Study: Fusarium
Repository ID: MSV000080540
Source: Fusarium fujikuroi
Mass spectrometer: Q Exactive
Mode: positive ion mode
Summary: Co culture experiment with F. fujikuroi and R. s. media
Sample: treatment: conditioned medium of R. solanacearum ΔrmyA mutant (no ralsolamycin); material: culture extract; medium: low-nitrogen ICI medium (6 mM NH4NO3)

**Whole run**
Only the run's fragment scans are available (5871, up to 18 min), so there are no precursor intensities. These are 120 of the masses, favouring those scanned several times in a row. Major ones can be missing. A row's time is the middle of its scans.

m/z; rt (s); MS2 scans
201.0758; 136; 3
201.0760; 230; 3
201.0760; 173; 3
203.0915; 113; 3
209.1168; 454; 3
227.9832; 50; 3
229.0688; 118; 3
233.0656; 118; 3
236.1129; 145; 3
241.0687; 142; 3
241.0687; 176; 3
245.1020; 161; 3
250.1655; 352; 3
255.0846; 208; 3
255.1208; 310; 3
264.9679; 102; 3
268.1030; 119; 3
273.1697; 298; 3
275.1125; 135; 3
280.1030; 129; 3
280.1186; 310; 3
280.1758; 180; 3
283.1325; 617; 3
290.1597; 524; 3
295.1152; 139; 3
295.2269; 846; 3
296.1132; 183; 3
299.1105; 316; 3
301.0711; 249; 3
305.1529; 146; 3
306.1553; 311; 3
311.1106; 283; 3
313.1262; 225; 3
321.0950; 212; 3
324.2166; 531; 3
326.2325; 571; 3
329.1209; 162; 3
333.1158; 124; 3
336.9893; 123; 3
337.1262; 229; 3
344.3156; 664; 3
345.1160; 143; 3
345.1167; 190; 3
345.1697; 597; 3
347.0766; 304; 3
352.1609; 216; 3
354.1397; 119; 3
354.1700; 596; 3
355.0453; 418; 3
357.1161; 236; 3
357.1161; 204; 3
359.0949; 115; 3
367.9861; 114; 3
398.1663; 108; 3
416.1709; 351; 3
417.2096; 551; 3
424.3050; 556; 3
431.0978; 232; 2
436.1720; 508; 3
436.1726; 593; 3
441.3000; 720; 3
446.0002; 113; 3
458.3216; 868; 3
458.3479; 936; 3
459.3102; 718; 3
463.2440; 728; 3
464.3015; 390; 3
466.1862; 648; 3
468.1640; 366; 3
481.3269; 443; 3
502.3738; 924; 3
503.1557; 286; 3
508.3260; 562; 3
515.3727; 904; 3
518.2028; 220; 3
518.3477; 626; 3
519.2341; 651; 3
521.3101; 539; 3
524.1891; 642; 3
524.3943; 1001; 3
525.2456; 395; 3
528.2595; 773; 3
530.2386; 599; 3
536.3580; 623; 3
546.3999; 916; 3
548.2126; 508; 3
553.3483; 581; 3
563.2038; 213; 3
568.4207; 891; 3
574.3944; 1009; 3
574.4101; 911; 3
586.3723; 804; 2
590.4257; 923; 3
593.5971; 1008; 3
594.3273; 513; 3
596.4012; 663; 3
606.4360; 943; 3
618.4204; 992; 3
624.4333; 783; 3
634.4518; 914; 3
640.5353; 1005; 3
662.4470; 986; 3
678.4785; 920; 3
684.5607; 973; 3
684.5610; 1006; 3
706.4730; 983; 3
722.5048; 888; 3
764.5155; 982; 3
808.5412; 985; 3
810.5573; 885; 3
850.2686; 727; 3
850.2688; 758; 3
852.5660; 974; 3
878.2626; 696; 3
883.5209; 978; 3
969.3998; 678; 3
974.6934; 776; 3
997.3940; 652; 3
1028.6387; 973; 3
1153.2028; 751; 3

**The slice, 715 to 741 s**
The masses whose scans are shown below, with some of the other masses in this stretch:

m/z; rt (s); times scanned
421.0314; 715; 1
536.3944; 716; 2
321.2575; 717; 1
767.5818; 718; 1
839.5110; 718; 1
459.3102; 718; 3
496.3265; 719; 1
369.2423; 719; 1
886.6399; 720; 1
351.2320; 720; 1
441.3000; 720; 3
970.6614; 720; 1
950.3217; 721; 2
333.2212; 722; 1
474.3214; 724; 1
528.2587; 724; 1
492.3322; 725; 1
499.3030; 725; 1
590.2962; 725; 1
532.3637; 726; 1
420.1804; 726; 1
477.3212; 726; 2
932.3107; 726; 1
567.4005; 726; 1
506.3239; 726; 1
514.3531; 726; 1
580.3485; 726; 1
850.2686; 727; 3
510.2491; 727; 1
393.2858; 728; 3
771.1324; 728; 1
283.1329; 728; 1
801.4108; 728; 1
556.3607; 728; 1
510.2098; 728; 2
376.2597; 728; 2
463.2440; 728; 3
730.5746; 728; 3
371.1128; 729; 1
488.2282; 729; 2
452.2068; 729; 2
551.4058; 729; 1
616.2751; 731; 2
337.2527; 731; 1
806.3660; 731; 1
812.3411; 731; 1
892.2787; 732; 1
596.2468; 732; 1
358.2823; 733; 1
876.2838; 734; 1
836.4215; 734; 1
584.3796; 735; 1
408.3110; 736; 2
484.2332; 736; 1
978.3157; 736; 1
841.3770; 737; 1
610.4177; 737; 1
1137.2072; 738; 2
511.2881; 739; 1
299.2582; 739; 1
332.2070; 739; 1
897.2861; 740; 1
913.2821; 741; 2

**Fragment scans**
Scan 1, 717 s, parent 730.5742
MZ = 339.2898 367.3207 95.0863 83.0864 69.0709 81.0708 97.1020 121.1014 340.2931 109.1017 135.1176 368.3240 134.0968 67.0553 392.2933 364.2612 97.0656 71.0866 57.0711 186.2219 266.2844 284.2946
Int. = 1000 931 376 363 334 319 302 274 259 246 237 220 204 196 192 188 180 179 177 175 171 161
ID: Composition C41H81NO7P+; not identified further. Class: Glycerophospholipids.
Peak formulas, by exact mass:
  392.2933 C20H43NO4P+
  367.3207 C23H43O3+
  364.2612 C18H39NO4P+
  339.2898 C21H39O3+
  284.2946 C18H38NO+
  266.2844 C18H36N+
  186.2219 C12H28N+
  135.1176 C10H15+
  134.0968 C9H12N+
  121.1014 C9H13+
  109.1017 C8H13+
  97.1020 C7H13+
  97.0656 C6H9O+
  95.0863 C7H11+
  83.0864 C6H11+
  81.0708 C6H9+
  71.0866 C5H11+
  69.0709 C5H9+
  67.0553 C5H7+

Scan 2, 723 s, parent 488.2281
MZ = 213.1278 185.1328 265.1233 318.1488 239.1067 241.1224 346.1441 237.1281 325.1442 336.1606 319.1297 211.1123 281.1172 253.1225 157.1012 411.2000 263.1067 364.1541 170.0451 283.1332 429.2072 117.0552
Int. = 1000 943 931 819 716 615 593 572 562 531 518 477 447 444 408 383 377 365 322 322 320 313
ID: Ion C26H34NO8+, likely [M+H]+ of C26H33NO8; structure open.
Peak formulas, by exact mass:
  364.1541 C19H24O7+•
  336.1606 C21H22NO3+
  325.1442 C20H21O4+
  318.1488 C18H22O5+•
  283.1332 C18H19O3+
  281.1172 C18H17O3+
  265.1233 C18H17O2+
  263.1067 C18H15O2+
  253.1225 C17H17O2+
  241.1224 C16H17O2+
  239.1067 C16H15O2+
  237.1281 C17H17O+
  213.1278 C15H17O+
  211.1123 C15H15O+
  185.1328 C14H17+
  170.0451 C7H8NO4+
  157.1012 C12H13+
  117.0552 C5H9O3+

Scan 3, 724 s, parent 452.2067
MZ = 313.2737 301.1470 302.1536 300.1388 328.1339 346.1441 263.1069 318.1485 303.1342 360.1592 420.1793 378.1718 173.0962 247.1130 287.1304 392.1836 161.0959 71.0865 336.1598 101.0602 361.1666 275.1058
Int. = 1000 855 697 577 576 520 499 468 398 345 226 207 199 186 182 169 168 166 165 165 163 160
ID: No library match. No confident formula. By mass alone: 101.0602 C5H9O2+, 71.0865 C5H11+.

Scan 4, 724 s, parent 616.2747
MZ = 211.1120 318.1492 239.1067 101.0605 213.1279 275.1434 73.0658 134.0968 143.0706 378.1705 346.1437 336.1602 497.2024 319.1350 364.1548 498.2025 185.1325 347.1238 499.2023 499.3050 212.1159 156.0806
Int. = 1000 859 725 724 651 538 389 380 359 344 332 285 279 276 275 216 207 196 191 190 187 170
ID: Ion C32H42NO11+, likely [M+H]+ of C32H41NO11; structure open.
Peak formulas, by exact mass:
  499.2023 C30H29NO6+•
  497.2024 C24H33O11+
  378.1705 C23H24NO4+
  364.1548 C22H22NO4+
  347.1238 C14H21NO9+•
  346.1437 C22H20NO3+
  336.1602 C21H22NO3+
  319.1350 C21H19O3+
  318.1492 C21H20NO2+
  275.1434 C20H19O+
  239.1067 C16H15O2+
  213.1279 C15H17O+
  211.1120 C15H15O+
  185.1325 C14H17+
  156.0806 C11H10N+
  143.0706 C7H11O3+
  134.0968 C9H12N+
  101.0605 C5H9O2+
  73.0658 C4H9O+

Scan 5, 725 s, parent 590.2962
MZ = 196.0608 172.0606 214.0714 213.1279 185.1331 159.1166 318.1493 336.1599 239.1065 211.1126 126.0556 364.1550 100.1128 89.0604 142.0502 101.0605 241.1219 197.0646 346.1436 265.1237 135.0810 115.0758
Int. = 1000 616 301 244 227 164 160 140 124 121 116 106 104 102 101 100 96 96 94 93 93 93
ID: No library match. No confident formula. By mass alone: 142.0502 C6H8NO3+, 135.0810 C9H11O+, 126.0556 C6H8NO2+, 115.0758 C6H11O2+, 101.0605 C5H9O2+, 100.1128 C6H14N+, 89.0604 C4H9O2+.

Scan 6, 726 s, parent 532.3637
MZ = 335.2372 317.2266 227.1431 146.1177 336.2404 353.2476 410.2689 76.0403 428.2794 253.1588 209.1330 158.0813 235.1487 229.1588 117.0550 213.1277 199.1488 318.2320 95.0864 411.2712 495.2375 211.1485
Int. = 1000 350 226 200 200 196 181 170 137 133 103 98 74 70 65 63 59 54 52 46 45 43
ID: Best ion formula, uncertain: C31H50NO6+.

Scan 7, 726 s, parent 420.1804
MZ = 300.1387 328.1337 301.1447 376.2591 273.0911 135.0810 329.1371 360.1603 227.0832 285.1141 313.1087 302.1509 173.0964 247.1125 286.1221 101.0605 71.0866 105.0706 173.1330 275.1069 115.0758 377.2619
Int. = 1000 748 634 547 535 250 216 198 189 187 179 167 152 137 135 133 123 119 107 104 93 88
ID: Ion C25H26NO5+, likely [M+H]+ of C25H25NO5; structure open.
Peak formulas, by exact mass:
  360.1603 C23H22NO3+
  328.1337 C22H18NO2+
  313.1087 C18H17O5+
  301.1447 C18H21O4+
  300.1387 C21H18NO+
  286.1221 C17H18O4+•
  285.1141 C17H17O4+
  275.1069 C19H15O2+
  273.0911 C19H13O2+
  247.1125 C18H15O+
  173.1330 C13H17+
  173.0964 C12H13O+
  135.0810 C9H11O+
  115.0758 C6H11O2+
  105.0706 C8H9+
  101.0605 C5H9O2+
  71.0866 C5H11+

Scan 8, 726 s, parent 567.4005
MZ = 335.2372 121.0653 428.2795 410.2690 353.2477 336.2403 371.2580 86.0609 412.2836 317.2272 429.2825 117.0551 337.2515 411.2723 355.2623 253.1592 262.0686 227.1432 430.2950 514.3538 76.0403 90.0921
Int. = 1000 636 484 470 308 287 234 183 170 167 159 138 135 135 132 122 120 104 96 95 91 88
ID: Ion C31H55N2O7+, likely [M+NH4]+ of C31H51NO7; structure open.

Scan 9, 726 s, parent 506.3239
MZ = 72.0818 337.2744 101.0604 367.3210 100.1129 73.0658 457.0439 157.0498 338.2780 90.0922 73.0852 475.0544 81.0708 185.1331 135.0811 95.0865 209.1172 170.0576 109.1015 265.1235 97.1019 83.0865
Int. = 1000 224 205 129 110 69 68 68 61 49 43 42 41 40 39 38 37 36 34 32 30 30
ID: Ion C25H49NO7P+, likely [M+H]+ of C25H48NO7P; structure open. Class: Glycerophospholipids.
Ranked candidates for C25H48NO7P [M+H]+:
  CCCCCC=CCC=CCCCCCCCC(=O)OC(CO)COP(=O)(O)OCCN(C)C (14%)
  CCCCCC=CCC=CCCCCCCCC(=O)OCC(O)COP(=O)(O)OCCN(C)C (in silico) (10%)
  other (76%)
Peak formulas, by exact mass:
  367.3210 C23H43O3+
  337.2744 C21H37O3+
  185.1331 C14H17+
  157.0498 C7H9O4+
  101.0604 C5H9O2+
  100.1129 C6H14N+
  90.0922 C4H12NO+
  81.0708 C6H9+
  73.0658 C4H9O+
  72.0818 C4H10N+

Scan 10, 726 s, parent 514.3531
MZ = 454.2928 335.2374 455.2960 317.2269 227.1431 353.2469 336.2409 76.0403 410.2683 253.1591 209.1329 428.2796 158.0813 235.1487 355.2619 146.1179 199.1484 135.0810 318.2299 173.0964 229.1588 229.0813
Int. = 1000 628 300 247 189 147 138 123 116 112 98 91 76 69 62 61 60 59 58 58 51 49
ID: Elutes with scan 8, and the two masses fit one molecule, C31H51NO7, as [M+NH4]+ there and [M+H-2H2O]+ here. Without that clue: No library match. No confident formula. By mass alone: 146.1179 C7H16NO2+, 135.0810 C9H11O+, 76.0403 C2H6NO2+.

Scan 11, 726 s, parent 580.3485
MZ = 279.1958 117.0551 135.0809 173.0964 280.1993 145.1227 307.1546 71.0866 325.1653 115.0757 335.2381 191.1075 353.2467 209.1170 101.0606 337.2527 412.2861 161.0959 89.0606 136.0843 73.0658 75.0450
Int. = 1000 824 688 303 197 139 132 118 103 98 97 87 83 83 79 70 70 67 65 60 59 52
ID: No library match. No confident formula. By mass alone: 145.1227 C8H17O2+, 135.0809 C9H11O+, 117.0551 C5H9O3+, 115.0757 C6H11O2+, 101.0606 C5H9O2+, 89.0606 C4H9O2+, 75.0450 C3H7O2+, 73.0658 C4H9O+.

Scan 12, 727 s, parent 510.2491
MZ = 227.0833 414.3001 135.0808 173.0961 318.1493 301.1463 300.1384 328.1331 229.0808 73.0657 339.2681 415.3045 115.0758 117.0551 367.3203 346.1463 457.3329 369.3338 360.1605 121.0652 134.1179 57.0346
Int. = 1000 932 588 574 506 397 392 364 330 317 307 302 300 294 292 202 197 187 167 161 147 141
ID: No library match. No confident formula. By mass alone: 135.0808 C9H11O+, 134.1179 C6H16NO2+, 121.0652 C8H9O+, 117.0551 C5H9O3+, 115.0758 C6H11O2+, 73.0657 C4H9O+.

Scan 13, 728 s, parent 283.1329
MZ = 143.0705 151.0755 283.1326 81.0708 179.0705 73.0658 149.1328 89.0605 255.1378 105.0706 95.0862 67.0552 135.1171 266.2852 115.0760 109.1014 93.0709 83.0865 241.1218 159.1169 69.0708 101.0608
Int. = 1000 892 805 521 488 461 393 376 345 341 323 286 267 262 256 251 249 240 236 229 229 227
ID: Composition C18H19O3+; not identified further. Possibly formed in the source.
Peak formulas, by exact mass:
  283.1326 C18H19O3+ (precursor)
  255.1378 C17H19O2+
  179.0705 C10H11O3+
  159.1169 C12H15+
  151.0755 C9H11O2+
  143.0705 C7H11O3+
  135.1171 C10H15+
  115.0760 C6H11O2+
  109.1014 C8H13+
  105.0706 C8H9+
  101.0608 C5H9O2+
  95.0862 C7H11+
  93.0709 C7H9+
  83.0865 C6H11+
  81.0708 C6H9+
  73.0658 C4H9O+
  69.0708 C5H9+
  67.0552 C5H7+

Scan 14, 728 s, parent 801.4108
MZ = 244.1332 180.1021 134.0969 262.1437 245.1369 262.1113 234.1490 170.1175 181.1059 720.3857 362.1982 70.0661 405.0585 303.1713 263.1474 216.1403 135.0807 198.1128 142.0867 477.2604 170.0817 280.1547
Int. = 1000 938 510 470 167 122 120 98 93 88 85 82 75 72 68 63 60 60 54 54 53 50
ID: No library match. No confident formula. By mass alone: 170.0817 C8H12NO3+, 142.0867 C7H12NO2+, 134.0969 C9H12N+, 70.0661 C4H8N+.

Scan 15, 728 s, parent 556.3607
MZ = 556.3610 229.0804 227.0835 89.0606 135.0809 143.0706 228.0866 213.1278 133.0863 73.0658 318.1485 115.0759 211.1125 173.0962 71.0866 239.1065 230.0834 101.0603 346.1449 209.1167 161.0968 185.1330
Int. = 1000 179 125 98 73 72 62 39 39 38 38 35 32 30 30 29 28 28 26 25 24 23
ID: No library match. No confident formula. By mass alone: 135.0809 C9H11O+, 133.0863 C6H13O3+, 115.0759 C6H11O2+, 101.0603 C5H9O2+, 89.0606 C4H9O2+. Possible markers: 133.0863 (polyethylene glycol unit), 89.0606 (polyethylene glycol unit).

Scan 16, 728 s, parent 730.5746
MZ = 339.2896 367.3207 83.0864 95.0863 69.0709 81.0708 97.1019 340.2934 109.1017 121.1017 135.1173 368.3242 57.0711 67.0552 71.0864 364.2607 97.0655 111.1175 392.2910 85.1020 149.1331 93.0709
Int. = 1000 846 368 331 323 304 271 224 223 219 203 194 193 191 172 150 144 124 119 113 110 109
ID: Composition C41H81NO7P+; not identified further. Class: Glycerophospholipids.
Peak formulas, by exact mass:
  367.3207 C23H43O3+
  364.2607 C22H36O4+•
  339.2896 C21H39O3+
  149.1331 C11H17+
  135.1173 C10H15+
  121.1017 C9H13+
  111.1175 C8H15+
  109.1017 C8H13+
  97.1019 C7H13+
  97.0655 C6H9O+
  95.0863 C7H11+
  93.0709 C7H9+
  85.1020 C6H13+
  83.0864 C6H11+
  81.0708 C6H9+
  71.0864 C5H11+
  69.0709 C5H9+
  67.0552 C5H7+
  57.0711 C4H9+

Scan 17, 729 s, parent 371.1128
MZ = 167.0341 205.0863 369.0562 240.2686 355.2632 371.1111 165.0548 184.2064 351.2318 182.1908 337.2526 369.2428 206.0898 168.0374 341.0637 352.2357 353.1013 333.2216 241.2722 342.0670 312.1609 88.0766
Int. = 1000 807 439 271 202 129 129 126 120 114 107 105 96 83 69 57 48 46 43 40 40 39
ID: Ion C20H19O7+, likely [M+H]+ of C20H18O7; structure open.
Peak formulas, by exact mass:
  371.1111 C20H19O7+ (precursor)
  205.0863 C12H13O3+
  167.0341 C8H7O4+
  165.0548 C9H9O3+

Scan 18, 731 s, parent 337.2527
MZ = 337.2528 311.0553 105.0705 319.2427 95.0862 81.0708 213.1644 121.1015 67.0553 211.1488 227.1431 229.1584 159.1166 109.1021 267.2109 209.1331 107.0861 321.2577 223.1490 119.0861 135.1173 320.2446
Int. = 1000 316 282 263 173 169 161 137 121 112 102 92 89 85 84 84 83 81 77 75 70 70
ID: Best ion formula, uncertain: C24H33O+.
Peak formulas, by exact mass:
  337.2528 C24H33O+ (precursor)
  319.2427 C24H31+
  267.2109 C20H27+
  227.1431 C16H19O+
  223.1490 C17H19+
  213.1644 C16H21+
  211.1488 C16H19+
  209.1331 C16H17+
  159.1166 C12H15+
  135.1173 C10H15+
  121.1015 C9H13+
  119.0861 C9H11+
  109.1021 C8H13+
  107.0861 C8H11+
  105.0705 C8H9+
  95.0862 C7H11+
  81.0708 C6H9+
  67.0553 C5H7+

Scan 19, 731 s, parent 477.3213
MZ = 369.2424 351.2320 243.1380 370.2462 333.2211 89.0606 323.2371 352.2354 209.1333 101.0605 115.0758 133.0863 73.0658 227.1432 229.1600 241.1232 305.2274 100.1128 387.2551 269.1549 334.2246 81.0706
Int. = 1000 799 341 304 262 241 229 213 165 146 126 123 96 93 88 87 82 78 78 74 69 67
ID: Ion C28H45O6+, likely [M+H]+ of C28H44O6; structure open. Much of the strong signal is not assigned to this ion.

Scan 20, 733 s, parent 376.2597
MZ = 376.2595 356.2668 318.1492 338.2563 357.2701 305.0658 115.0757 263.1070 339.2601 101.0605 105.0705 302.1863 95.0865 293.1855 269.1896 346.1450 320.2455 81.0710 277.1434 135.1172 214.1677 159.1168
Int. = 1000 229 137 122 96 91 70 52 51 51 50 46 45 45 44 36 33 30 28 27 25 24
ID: Best ion formula, uncertain: C21H34N3O3+. A better scan would help confirm this.

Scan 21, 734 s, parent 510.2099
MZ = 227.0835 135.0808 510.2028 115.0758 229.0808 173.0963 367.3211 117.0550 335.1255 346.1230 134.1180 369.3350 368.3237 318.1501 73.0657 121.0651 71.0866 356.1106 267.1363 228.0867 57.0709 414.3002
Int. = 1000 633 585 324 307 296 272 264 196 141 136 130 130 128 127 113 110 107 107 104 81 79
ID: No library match. Ranked ion formulas (unconfirmed): C21H37NO11P+, score 0.31. By mass alone: 135.0808 C9H11O+, 134.1180 C6H16NO2+, 121.0651 C8H9O+, 117.0550 C5H9O3+, 115.0758 C6H11O2+, 73.0657 C4H9O+.

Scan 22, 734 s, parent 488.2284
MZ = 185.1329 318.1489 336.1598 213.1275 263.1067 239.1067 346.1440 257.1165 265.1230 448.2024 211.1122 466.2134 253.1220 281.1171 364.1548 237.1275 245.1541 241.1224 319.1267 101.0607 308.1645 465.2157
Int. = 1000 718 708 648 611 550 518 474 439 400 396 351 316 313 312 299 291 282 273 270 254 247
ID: Ion C26H34NO8+, likely [M+H]+ of C26H33NO8; structure open.
Peak formulas, by exact mass:
  346.1440 C19H22O6+•
  336.1598 C21H22NO3+
  319.1267 C13H21NO8+•
  308.1645 C20H22NO2+
  281.1171 C18H17O3+
  265.1230 C18H17O2+
  263.1067 C18H15O2+
  245.1541 C16H21O2+
  241.1224 C16H17O2+
  239.1067 C16H15O2+
  237.1275 C17H17O+
  213.1275 C15H17O+
  211.1122 C15H15O+
  185.1329 C14H17+
  101.0607 C5H9O2+

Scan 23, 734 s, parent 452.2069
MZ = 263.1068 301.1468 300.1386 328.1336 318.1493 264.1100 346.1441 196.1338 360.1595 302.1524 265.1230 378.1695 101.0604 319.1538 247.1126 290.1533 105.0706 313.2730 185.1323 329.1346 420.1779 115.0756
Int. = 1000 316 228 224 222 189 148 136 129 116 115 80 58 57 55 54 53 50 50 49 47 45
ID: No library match. No confident formula. By mass alone: 105.0706 C8H9+, 101.0604 C5H9O2+.

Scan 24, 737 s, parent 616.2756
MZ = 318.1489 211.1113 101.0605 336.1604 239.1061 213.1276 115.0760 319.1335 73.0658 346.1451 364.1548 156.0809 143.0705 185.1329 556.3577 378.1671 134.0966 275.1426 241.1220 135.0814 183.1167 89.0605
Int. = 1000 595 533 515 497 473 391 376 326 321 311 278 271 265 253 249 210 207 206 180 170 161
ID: Ion C32H42NO11+, likely [M+H]+ of C32H41NO11; structure open.
Peak formulas, by exact mass:
  378.1671 C20H26O7+•
  364.1548 C22H22NO4+
  346.1451 C22H20NO3+
  336.1604 C21H22NO3+
  319.1335 C21H19O3+
  318.1489 C21H20NO2+
  213.1276 C15H17O+
  185.1329 C14H17+
  183.1167 C14H15+
  156.0809 C11H10N+
  143.0705 C7H11O3+
  135.0814 C9H11O+
  134.0966 C9H12N+
  115.0760 C6H11O2+
  101.0605 C5H9O2+
  89.0605 C4H9O2+
  73.0658 C4H9O+

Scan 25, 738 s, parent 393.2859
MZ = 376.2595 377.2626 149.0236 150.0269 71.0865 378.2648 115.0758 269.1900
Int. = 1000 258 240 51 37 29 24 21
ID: Best ion formula, uncertain: C21H37N4O3+.
Ranked candidates for C21H33N3O3 [M+NH4]+:
  CC(C)(C)C(=O)Nc1cc(NC(=O)C(C)(C)C)cc(NC(=O)C(C)(C)C)c1 (25%)
  other (75%)
Peak formulas, by exact mass:
  376.2595 C21H34N3O3+
  149.0236 C8H5O3+

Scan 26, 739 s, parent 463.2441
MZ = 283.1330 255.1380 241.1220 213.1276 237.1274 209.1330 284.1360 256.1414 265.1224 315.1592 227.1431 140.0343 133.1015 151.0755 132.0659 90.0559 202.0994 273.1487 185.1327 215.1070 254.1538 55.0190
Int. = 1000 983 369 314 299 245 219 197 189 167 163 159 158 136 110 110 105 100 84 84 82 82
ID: Best ion formula, uncertain: C24H35N2O7+.
Peak formulas, by exact mass:
  315.1592 C19H23O4+
  283.1330 C18H19O3+
  273.1487 C17H21O3+
  255.1380 C17H19O2+
  254.1538 C17H20NO+
  237.1274 C17H17O+
  227.1431 C16H19O+
  215.1070 C14H15O2+
  213.1276 C15H17O+
  209.1330 C16H17+
  202.0994 C13H14O2+•
  185.1327 C14H17+
  151.0755 C9H11O2+
  140.0343 C6H6NO3+
  133.1015 C10H13+
  132.0659 C5H10NO3+
  90.0559 C3H8NO2+
  55.0190 C3H3O+

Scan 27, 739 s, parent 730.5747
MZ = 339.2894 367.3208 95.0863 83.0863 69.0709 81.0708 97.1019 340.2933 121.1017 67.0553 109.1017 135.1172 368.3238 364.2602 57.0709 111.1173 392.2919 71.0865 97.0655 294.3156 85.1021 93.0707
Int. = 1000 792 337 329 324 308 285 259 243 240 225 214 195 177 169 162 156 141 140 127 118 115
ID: Composition C41H81NO7P+; not identified further. Class: Glycerophospholipids.
Peak formulas, by exact mass:
  392.2919 C24H40O4+•
  367.3208 C23H43O3+
  339.2894 C21H39O3+
  294.3156 C20H40N+
  135.1172 C10H15+
  121.1017 C9H13+
  111.1173 C8H15+
  109.1017 C8H13+
  97.1019 C7H13+
  97.0655 C6H9O+
  95.0863 C7H11+
  93.0707 C7H9+
  85.1021 C6H13+
  83.0863 C6H11+
  81.0708 C6H9+
  71.0865 C5H11+
  69.0709 C5H9+
  67.0553 C5H7+
  57.0709 C4H9+

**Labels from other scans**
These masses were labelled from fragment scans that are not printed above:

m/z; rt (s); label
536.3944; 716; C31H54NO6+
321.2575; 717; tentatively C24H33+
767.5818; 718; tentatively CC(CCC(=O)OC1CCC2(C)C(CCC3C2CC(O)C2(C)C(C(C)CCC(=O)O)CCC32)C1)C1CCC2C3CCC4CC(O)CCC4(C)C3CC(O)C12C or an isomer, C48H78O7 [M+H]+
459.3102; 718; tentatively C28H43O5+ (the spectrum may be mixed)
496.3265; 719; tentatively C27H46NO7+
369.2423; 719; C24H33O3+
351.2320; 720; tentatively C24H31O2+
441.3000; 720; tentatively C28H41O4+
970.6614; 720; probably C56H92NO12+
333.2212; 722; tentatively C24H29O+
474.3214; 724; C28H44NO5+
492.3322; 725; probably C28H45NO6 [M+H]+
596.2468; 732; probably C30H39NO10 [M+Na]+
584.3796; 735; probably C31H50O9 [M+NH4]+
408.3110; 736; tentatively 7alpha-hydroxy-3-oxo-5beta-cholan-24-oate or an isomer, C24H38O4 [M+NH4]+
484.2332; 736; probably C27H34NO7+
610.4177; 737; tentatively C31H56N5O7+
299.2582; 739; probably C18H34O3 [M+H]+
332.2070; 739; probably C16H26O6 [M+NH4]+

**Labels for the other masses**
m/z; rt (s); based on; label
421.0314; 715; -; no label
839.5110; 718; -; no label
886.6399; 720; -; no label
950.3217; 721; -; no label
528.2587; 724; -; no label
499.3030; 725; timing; probably [M+Na]+ of the molecule that gives 477.3212 (C28H44O6)
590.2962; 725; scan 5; no label
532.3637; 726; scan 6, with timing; probably [M+H-H2O]+ of the molecule that gives 567.4005 (C31H51NO7)
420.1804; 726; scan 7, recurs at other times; probably C25H25NO5 [M+H]+ (perhaps background, or a peak's tail)
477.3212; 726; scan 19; probably C28H44O6 [M+H]+ (the spectrum may be mixed)
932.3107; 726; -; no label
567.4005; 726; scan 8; probably C31H51NO7 [M+NH4]+
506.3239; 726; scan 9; probably C25H48NO7P [M+H]+
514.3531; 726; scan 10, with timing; probably [M+H-2H2O]+ of the molecule that gives 567.4005 (C31H51NO7)
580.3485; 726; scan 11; no label
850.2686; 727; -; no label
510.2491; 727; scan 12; no label
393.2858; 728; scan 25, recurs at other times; tentatively C21H37N4O3+ (perhaps background, or a peak's tail)
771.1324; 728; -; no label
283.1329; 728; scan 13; C18H19O3+
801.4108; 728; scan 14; no label
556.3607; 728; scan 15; no label
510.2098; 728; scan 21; no label
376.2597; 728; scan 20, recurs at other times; tentatively C21H34N3O3+ (perhaps background, or a peak's tail)
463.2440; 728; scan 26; tentatively C24H35N2O7+
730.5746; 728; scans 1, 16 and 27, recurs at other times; C41H81NO7P+ (perhaps background, or a peak's tail)
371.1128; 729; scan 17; probably C20H18O7 [M+H]+
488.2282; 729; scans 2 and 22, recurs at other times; probably C26H33NO8 [M+H]+ (perhaps background, or a peak's tail)
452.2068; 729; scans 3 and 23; no label
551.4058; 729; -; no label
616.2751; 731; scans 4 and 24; probably C32H41NO11 [M+H]+
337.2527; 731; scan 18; tentatively C24H33O+
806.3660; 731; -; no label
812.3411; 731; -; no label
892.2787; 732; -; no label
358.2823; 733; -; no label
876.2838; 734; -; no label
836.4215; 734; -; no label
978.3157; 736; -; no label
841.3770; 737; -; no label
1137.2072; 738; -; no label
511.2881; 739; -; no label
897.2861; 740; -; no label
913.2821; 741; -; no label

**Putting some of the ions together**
- At 726 s, 2 masses probably come from one molecule, C28H44O6: 477.3212 [M+H]+ and 499.3030 [M+Na]+.
- At 726 s, 3 masses probably come from one molecule, C31H51NO7: 567.4005 [M+NH4]+, 532.3637 [M+H-H2O]+ and 514.3531 [M+H-2H2O]+.